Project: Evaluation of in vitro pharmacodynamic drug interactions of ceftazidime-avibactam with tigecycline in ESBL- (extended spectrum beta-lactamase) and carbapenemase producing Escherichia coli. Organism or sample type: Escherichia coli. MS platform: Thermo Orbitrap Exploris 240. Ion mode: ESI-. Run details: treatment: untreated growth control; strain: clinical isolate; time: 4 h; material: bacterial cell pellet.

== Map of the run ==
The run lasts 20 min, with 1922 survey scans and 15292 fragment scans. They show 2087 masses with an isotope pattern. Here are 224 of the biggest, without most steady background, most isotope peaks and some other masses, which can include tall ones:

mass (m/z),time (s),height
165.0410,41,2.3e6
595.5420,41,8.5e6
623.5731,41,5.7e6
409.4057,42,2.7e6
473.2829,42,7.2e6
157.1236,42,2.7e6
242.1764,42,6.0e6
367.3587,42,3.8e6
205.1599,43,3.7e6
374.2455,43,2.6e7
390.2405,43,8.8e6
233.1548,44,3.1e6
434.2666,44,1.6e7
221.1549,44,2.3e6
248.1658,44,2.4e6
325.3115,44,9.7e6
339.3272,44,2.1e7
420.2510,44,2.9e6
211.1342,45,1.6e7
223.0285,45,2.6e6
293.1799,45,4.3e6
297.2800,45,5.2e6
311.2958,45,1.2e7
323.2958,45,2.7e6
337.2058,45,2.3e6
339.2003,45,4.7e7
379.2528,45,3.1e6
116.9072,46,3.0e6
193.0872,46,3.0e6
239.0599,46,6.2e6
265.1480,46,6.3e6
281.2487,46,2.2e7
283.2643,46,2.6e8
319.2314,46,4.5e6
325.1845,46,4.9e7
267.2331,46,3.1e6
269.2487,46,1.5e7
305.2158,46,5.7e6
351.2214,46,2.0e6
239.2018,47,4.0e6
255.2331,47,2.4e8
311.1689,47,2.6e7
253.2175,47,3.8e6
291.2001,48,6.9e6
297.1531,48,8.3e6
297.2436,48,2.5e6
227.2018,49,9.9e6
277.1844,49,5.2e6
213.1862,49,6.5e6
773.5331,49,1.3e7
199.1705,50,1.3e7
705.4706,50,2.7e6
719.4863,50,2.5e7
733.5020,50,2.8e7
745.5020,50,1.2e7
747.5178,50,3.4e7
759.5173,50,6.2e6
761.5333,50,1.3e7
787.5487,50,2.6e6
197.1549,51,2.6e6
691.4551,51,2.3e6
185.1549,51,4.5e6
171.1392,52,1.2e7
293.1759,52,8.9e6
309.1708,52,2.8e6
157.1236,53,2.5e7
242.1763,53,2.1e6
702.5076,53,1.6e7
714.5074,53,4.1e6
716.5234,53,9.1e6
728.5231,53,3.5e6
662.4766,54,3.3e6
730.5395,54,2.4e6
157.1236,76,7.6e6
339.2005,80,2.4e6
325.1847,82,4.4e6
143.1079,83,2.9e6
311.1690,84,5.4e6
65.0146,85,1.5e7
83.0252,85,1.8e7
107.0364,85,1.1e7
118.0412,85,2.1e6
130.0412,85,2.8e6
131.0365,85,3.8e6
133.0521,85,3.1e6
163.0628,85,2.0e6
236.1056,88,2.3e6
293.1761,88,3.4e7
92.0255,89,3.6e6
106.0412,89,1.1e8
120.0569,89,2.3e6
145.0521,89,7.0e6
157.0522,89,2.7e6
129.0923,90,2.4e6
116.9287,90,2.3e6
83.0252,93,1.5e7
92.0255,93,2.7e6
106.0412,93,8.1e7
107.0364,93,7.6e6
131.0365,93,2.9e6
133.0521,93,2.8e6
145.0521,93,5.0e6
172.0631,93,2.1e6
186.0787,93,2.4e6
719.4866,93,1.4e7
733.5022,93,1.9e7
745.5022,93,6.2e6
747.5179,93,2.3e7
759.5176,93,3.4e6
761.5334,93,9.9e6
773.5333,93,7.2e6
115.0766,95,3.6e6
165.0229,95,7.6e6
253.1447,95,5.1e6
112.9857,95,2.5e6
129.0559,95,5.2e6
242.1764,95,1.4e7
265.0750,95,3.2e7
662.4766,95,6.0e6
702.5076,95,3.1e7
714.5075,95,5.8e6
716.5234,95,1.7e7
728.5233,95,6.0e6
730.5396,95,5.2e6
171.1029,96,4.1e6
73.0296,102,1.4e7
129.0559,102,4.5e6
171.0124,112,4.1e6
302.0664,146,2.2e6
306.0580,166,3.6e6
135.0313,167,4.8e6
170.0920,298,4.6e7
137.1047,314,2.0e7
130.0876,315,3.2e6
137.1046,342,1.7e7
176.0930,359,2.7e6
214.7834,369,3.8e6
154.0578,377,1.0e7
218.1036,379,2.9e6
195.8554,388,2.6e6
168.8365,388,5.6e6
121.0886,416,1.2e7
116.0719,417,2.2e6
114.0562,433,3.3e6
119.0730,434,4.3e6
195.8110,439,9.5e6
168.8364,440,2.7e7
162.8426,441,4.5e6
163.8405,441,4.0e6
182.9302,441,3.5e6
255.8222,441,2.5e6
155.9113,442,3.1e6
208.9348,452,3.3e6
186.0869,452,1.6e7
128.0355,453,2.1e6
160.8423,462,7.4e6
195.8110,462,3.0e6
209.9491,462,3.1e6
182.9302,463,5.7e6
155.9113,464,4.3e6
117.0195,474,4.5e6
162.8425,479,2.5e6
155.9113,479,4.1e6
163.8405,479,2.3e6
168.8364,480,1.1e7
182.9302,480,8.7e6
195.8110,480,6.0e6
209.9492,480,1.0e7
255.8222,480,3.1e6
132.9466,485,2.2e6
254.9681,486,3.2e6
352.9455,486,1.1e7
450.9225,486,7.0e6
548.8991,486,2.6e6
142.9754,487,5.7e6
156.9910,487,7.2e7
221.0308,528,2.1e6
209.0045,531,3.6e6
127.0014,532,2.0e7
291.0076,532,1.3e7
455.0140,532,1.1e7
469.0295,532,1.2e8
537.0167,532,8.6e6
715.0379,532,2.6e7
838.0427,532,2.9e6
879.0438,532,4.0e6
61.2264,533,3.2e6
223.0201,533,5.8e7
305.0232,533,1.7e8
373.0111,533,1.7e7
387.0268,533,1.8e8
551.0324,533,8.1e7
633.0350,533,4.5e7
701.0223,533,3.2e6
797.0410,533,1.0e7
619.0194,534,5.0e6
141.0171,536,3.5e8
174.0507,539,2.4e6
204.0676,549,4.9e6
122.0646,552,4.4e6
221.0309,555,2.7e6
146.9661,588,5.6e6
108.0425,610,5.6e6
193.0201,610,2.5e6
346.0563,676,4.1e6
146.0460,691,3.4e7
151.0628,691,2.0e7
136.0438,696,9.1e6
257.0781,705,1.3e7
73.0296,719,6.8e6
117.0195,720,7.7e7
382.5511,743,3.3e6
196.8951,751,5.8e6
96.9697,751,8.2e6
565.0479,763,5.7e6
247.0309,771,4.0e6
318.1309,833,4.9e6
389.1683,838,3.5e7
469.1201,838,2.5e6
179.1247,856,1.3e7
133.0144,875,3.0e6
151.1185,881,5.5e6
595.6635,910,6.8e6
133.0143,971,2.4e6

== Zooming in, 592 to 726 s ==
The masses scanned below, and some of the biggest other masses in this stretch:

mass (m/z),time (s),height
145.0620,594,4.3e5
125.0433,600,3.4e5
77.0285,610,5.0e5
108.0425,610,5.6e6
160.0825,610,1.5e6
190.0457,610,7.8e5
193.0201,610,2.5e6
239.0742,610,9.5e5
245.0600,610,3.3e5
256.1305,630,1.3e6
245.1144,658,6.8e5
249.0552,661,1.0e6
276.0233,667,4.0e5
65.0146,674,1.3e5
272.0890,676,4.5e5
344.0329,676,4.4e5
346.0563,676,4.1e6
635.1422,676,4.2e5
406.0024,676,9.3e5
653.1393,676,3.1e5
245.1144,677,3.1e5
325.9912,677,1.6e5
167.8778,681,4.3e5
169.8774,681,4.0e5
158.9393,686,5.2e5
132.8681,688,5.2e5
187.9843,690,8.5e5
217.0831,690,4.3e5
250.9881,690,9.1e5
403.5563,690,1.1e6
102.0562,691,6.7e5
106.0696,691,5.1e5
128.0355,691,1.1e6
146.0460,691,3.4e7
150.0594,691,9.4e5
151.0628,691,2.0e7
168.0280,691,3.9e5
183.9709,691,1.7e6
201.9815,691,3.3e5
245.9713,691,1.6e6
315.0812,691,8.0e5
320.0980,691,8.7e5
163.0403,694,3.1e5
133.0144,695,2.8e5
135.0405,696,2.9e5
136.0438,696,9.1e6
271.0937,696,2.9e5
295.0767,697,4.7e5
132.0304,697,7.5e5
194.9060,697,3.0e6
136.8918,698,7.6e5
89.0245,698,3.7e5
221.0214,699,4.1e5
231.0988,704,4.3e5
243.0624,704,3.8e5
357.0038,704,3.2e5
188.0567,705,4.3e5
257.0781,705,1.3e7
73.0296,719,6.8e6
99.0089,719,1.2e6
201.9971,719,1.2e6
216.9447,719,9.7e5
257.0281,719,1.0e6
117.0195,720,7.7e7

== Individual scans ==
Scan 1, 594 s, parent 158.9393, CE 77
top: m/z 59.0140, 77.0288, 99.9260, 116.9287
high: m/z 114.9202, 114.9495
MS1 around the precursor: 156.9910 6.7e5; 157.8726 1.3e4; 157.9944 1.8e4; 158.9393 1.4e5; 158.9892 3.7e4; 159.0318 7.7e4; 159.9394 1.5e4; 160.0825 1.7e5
Likely inorganic or metal-containing ion.

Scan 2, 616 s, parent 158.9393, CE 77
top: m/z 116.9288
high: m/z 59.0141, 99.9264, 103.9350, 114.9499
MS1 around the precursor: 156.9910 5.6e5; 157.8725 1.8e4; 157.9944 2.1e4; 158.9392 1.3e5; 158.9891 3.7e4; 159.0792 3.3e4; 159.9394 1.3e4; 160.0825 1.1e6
Likely inorganic or metal-containing ion.

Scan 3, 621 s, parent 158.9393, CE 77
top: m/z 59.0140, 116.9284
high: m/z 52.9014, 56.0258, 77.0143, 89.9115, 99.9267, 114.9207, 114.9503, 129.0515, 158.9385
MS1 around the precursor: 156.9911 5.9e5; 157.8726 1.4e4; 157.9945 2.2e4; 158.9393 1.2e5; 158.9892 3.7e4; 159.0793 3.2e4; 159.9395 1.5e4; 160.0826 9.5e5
Likely inorganic or metal-containing ion.

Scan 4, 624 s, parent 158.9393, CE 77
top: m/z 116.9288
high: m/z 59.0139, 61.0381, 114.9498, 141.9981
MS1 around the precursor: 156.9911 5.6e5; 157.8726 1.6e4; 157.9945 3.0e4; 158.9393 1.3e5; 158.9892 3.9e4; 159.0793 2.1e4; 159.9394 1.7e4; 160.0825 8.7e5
Likely inorganic or metal-containing ion. This scan alone may not settle the call.

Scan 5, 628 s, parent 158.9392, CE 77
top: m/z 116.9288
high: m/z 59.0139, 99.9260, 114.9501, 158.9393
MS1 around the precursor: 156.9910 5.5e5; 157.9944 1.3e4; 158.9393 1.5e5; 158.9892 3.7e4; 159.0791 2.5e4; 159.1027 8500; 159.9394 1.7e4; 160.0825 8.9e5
Likely inorganic or metal-containing ion.

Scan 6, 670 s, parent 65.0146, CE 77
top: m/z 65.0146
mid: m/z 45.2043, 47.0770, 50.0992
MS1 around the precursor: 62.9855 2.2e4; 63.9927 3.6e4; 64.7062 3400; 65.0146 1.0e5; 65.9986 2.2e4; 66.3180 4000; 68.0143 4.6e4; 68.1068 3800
Ion formula C3HN2-; adduct and structure open. This scan alone may not settle the call.

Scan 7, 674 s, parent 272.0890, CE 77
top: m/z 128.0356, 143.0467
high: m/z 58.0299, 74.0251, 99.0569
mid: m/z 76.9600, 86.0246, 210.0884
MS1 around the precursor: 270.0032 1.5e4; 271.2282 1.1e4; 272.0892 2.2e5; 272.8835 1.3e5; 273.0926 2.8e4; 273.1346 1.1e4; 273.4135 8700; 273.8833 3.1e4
Ion formula C10H14N3O6-; adduct and structure open. Likely class: Carboxylic acids and derivatives.
Fragment ions: 210.0884: C9H12N3O3- loss of CH2O3; 143.0467: C5H7N2O3- loss of C5H7NO3; 128.0356: C5H6NO3- loss of C5H8N2O3; 99.0569: C4H7N2O- loss of C6H7NO5; 86.0246: C3H4NO2- loss of C7H10N2O4; 74.0251: C2H4NO2- loss of C8H10N2O4; 58.0299: C2H4NO-

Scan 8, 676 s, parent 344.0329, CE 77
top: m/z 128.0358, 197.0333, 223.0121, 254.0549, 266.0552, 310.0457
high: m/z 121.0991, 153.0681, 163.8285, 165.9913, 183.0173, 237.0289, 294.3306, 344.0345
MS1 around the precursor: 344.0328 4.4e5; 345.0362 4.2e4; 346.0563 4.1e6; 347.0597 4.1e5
Formula candidates: C8H15N3O8PS-, score 0.10. Precursor loses H2S to 310.0457.

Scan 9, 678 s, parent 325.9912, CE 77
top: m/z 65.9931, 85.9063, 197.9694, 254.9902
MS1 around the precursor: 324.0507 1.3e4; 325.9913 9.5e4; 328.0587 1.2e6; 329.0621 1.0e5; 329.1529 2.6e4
Likely inorganic or metal-containing ion. This scan alone may not settle the call.

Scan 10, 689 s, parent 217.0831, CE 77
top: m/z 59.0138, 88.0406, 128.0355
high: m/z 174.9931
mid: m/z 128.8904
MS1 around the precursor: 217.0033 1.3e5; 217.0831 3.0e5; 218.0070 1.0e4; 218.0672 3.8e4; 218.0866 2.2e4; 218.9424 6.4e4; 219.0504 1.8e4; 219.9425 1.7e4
Ion formula C8H13N2O5-; adduct and structure open. Likely class: Carboxylic acids and derivatives.
Fragment ions: 128.0355: C5H6NO3- loss of C3H7NO2; 88.0406: C3H6NO2- loss of C5H7NO3; 59.0138: C2H3O2- loss of C6H10N2O3

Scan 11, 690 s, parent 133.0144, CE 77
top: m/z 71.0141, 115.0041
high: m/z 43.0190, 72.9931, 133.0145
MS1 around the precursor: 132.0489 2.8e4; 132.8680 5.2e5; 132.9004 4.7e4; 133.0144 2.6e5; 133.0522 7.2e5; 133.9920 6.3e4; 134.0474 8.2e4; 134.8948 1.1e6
Ion formula C4H5O5-; adduct and structure open.
Fragment ions: 133.0145: C4H5O5- precursor; 115.0041: C4H3O4- loss of H2O; 72.9931: C2HO3- loss of C2H4O2; 71.0141: C3H3O2- loss of CH2O3; 43.0190: C2H3O- loss of C2H2O4

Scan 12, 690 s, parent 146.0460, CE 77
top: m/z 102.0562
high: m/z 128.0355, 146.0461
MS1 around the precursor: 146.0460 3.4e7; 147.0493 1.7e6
Best structure, with high confidence: glutamic acid, NC(CCC(=O)O)C(=O)O (C5H9NO4, [M-H]-). Likely class: Carboxylic acids and derivatives.
Possible structures for C5H9NO4 [M-H]- (probability): glutamic acid, NC(CCC(=O)O)C(=O)O (0.96); other (0.04)
Fragment ions: 146.0461: C5H8NO4- precursor; 128.0355: C5H6NO3- loss of H2O; 102.0562: C4H8NO2- loss of CO2

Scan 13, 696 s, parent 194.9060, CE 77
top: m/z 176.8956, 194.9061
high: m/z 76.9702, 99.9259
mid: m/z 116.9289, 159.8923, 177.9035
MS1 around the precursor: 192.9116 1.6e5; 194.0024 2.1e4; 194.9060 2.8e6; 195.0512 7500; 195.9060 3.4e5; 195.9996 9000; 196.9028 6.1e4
Likely inorganic or metal-containing ion.

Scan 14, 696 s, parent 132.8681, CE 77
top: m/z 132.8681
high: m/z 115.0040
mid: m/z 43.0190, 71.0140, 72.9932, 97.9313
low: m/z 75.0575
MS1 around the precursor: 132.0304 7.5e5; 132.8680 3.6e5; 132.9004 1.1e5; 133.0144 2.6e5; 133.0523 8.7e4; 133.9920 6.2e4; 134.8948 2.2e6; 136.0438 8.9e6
Unknown. The spectrum may be mixed.

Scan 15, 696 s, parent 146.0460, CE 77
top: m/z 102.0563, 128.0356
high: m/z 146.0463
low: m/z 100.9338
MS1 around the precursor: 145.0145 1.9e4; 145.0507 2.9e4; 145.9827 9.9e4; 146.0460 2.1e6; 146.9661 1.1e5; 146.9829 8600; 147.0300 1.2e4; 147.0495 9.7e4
Putatively glutamic acid (C5H9NO4, [M-H]-): NC(CCC(=O)O)C(=O)O Regioisomers cannot be ruled out by MS2.
Fragment ions: 146.0463: C5H8NO4- precursor; 128.0356: C5H6NO3- loss of H2O; 102.0563: C4H8NO2- loss of CO2

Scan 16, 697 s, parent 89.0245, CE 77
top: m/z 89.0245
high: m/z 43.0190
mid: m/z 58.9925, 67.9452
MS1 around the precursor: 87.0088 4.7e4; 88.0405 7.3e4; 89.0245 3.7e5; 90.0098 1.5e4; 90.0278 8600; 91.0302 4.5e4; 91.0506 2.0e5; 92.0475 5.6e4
Ion formula C3H5O3-; adduct and structure open.
Fragment ions: 89.0245: C3H5O3- precursor; 43.0190: C2H3O- loss of CH2O2

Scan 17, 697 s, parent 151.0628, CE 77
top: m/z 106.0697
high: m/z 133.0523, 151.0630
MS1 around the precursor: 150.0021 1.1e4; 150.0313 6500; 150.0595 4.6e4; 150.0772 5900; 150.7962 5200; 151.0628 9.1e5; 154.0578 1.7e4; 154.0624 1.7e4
Best ion formula, uncertain: C6H7N4O-. This scan alone may not settle the call. Much of the strong signal is not assigned to this ion.

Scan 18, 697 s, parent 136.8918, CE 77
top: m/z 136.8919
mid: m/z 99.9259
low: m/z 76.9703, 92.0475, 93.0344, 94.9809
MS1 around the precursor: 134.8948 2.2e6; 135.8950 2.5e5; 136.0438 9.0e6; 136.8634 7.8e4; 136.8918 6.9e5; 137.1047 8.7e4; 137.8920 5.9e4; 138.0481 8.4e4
Likely inorganic or metal-containing ion.

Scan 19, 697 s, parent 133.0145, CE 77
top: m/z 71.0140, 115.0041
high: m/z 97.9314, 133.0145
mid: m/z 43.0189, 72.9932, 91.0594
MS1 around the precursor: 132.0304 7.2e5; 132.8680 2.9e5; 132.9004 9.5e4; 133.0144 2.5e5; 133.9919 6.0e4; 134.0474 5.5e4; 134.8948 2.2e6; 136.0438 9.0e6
Ion formula C4H5O5-; adduct and structure open.
Fragment ions: 133.0145: C4H5O5- precursor; 115.0041: C4H3O4- loss of H2O; 72.9932: C2HO3- loss of C2H4O2; 71.0140: C3H3O2- loss of CH2O3; 43.0189: C2H3O- loss of C2H2O4

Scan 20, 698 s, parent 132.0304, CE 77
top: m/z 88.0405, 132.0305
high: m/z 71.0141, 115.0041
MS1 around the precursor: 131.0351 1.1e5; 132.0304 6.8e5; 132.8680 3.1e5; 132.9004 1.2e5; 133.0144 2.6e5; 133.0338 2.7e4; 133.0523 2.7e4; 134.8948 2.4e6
Best structure, with high confidence: Aspartic acid, NC(CC(=O)O)C(=O)O (C4H7NO4, [M-H]-). Likely class: Carboxylic acids and derivatives.
Possible structures for C4H7NO4 [M-H]- (probability): Aspartic acid, NC(CC(=O)O)C(=O)O (0.97); other (0.03)
Fragment ions: 132.0305: C4H6NO4- precursor; 115.0041: C4H3O4- loss of NH3; 88.0405: C3H6NO2- loss of CO2; 71.0141: C3H3O2- loss of CH3NO2

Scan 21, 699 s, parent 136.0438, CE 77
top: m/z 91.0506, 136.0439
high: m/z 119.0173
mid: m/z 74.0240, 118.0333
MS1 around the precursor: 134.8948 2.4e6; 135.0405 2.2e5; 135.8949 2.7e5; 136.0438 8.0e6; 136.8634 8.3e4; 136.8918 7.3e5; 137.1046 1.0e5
Best ion formula, uncertain: C4H10NO2S-.

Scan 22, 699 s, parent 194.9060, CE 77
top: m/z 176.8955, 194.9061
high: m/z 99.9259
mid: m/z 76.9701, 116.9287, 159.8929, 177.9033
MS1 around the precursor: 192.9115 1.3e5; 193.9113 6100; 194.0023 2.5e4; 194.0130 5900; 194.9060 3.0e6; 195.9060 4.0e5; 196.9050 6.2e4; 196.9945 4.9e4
Likely inorganic or metal-containing ion.

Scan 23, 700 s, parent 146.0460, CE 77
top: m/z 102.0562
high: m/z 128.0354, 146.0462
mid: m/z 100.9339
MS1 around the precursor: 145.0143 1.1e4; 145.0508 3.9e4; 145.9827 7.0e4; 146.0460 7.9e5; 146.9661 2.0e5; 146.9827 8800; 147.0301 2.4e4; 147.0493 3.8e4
Best structure, with high confidence: glutamic acid, NC(CCC(=O)O)C(=O)O (C5H9NO4, [M-H]-). Likely class: Carboxylic acids and derivatives.
Possible structures for C5H9NO4 [M-H]- (probability): glutamic acid, NC(CCC(=O)O)C(=O)O (0.94); other (0.06)
Fragment ions: 146.0462: C5H8NO4- precursor; 128.0354: C5H6NO3- loss of H2O; 102.0562: C4H8NO2- loss of CO2

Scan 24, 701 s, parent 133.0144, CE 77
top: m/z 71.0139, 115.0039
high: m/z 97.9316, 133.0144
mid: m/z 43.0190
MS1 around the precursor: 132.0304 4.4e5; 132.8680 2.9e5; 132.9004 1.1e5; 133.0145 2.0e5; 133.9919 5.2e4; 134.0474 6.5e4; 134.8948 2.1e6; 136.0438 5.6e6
Ion formula C4H5O5-; adduct and structure open.
Fragment ions: 133.0144: C4H5O5- precursor; 115.0039: C4H3O4- loss of H2O; 71.0139: C3H3O2- loss of CH2O3; 43.0190: C2H3O- loss of C2H2O4

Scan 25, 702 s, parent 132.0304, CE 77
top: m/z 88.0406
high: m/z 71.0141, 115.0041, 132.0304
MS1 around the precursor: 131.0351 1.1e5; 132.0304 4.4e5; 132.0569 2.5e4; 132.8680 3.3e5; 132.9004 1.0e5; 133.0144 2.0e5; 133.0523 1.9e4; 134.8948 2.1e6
Best structure, with high confidence: Aspartic acid, NC(CC(=O)O)C(=O)O (C4H7NO4, [M-H]-). Likely class: Carboxylic acids and derivatives.
Possible structures for C4H7NO4 [M-H]- (probability): Aspartic acid, NC(CC(=O)O)C(=O)O (0.97); other (0.03)
Fragment ions: 132.0304: C4H6NO4- precursor; 115.0041: C4H3O4- loss of NH3; 88.0406: C3H6NO2- loss of CO2; 71.0141: C3H3O2- loss of CH3NO2

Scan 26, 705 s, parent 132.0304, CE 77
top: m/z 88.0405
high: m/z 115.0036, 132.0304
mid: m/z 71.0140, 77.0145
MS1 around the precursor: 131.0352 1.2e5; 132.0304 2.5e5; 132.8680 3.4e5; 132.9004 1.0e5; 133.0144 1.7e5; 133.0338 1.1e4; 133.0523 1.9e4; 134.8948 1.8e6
Best structure, with high confidence: Aspartic acid, NC(CC(=O)O)C(=O)O (C4H7NO4, [M-H]-). Likely class: Carboxylic acids and derivatives.
Possible structures for C4H7NO4 [M-H]- (probability): Aspartic acid, NC(CC(=O)O)C(=O)O (0.97); other (0.03)
Fragment ions: 132.0304: C4H6NO4- precursor; 115.0036: C4H3O4- loss of NH3; 88.0405: C3H6NO2- loss of CO2; 71.0140: C3H3O2- loss of CH3NO2

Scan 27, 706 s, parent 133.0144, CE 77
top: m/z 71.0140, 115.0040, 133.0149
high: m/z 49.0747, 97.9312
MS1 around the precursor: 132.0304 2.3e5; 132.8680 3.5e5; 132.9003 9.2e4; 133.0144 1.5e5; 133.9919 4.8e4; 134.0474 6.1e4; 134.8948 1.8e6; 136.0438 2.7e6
Ion formula C4H5O5-; adduct and structure open.
Fragment ions: 133.0149: C4H5O5- precursor; 115.0040: C4H3O4- loss of H2O; 71.0140: C3H3O2- loss of CH2O3

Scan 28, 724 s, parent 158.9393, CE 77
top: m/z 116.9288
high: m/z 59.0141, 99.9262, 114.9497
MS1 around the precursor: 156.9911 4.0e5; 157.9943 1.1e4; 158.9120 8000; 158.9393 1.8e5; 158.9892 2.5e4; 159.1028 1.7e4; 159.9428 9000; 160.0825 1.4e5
Likely inorganic or metal-containing ion.

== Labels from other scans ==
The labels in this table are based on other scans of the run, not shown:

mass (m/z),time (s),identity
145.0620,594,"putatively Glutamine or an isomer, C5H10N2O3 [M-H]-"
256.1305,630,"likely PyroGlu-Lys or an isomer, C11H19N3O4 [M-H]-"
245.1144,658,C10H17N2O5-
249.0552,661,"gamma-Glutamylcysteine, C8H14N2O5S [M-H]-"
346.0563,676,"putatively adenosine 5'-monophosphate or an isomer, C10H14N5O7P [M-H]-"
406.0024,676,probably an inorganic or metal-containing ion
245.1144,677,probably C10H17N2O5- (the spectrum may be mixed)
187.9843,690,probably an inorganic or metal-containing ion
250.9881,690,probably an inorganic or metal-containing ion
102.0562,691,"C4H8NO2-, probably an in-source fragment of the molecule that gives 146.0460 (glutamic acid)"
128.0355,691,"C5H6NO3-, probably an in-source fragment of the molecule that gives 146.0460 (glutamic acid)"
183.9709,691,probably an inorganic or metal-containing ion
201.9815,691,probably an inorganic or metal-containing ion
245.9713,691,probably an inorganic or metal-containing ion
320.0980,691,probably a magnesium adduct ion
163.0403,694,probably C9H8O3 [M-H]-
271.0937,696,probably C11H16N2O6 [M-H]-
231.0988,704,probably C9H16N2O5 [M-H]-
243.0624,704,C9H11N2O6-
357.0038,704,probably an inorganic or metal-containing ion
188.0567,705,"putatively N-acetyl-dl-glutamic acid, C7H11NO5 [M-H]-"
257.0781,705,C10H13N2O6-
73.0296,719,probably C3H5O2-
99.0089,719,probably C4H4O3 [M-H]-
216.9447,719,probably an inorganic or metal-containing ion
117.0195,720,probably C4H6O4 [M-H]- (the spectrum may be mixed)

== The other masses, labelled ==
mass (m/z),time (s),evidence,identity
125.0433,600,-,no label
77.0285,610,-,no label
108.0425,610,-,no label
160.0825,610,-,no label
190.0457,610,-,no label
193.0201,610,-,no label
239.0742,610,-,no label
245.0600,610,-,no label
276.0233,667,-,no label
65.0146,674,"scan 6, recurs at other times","probably C3HN2- (perhaps background, or a peak's tail)"
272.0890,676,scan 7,C10H14N3O6-
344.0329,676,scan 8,no label
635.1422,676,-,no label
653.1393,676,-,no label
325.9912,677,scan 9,probably an inorganic or metal-containing ion
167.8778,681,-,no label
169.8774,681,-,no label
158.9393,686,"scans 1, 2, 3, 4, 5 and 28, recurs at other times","probably an inorganic or metal-containing ion (perhaps background, or a peak's tail)"
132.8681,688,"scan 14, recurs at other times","no label (perhaps background, or a peak's tail)"
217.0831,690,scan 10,C8H13N2O5-
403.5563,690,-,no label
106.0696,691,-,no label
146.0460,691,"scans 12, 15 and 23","glutamic acid, C5H9NO4 [M-H]-"
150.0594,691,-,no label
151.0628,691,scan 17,tentatively C6H7N4O- (the spectrum may be mixed)
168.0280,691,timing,probably [M+Na-2H]- of the molecule that gives 146.0460 (glutamic acid)
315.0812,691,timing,probably [2M+Na-2H]- of the molecule that gives 146.0460 (glutamic acid)
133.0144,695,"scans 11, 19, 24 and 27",C4H5O5-
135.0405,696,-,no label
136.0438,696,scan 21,tentatively C4H10NO2S-
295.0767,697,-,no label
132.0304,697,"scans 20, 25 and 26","Aspartic acid, C4H7NO4 [M-H]-"
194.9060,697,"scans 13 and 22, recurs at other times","probably an inorganic or metal-containing ion (perhaps background, or a peak's tail)"
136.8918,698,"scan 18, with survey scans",probably an isotope peak of 134.8948
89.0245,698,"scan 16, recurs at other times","C3H5O3- (perhaps background, or a peak's tail)"
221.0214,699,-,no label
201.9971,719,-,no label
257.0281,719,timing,probably [2M+Na-2H]- of the molecule that gives 117.0195 (C4H6O4)

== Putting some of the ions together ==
- At 691 s, 5 masses probably come from one molecule, glutamic acid (C5H9NO4): 146.0460 [M-H]-, 168.0280 [M+Na-2H]-, 315.0812 [2M+Na-2H]-, 102.0562 fragment and 128.0355 fragment.
- At 720 s, 2 masses probably come from one molecule, C4H6O4: 117.0195 [M-H]- and 257.0281 [2M+Na-2H]-.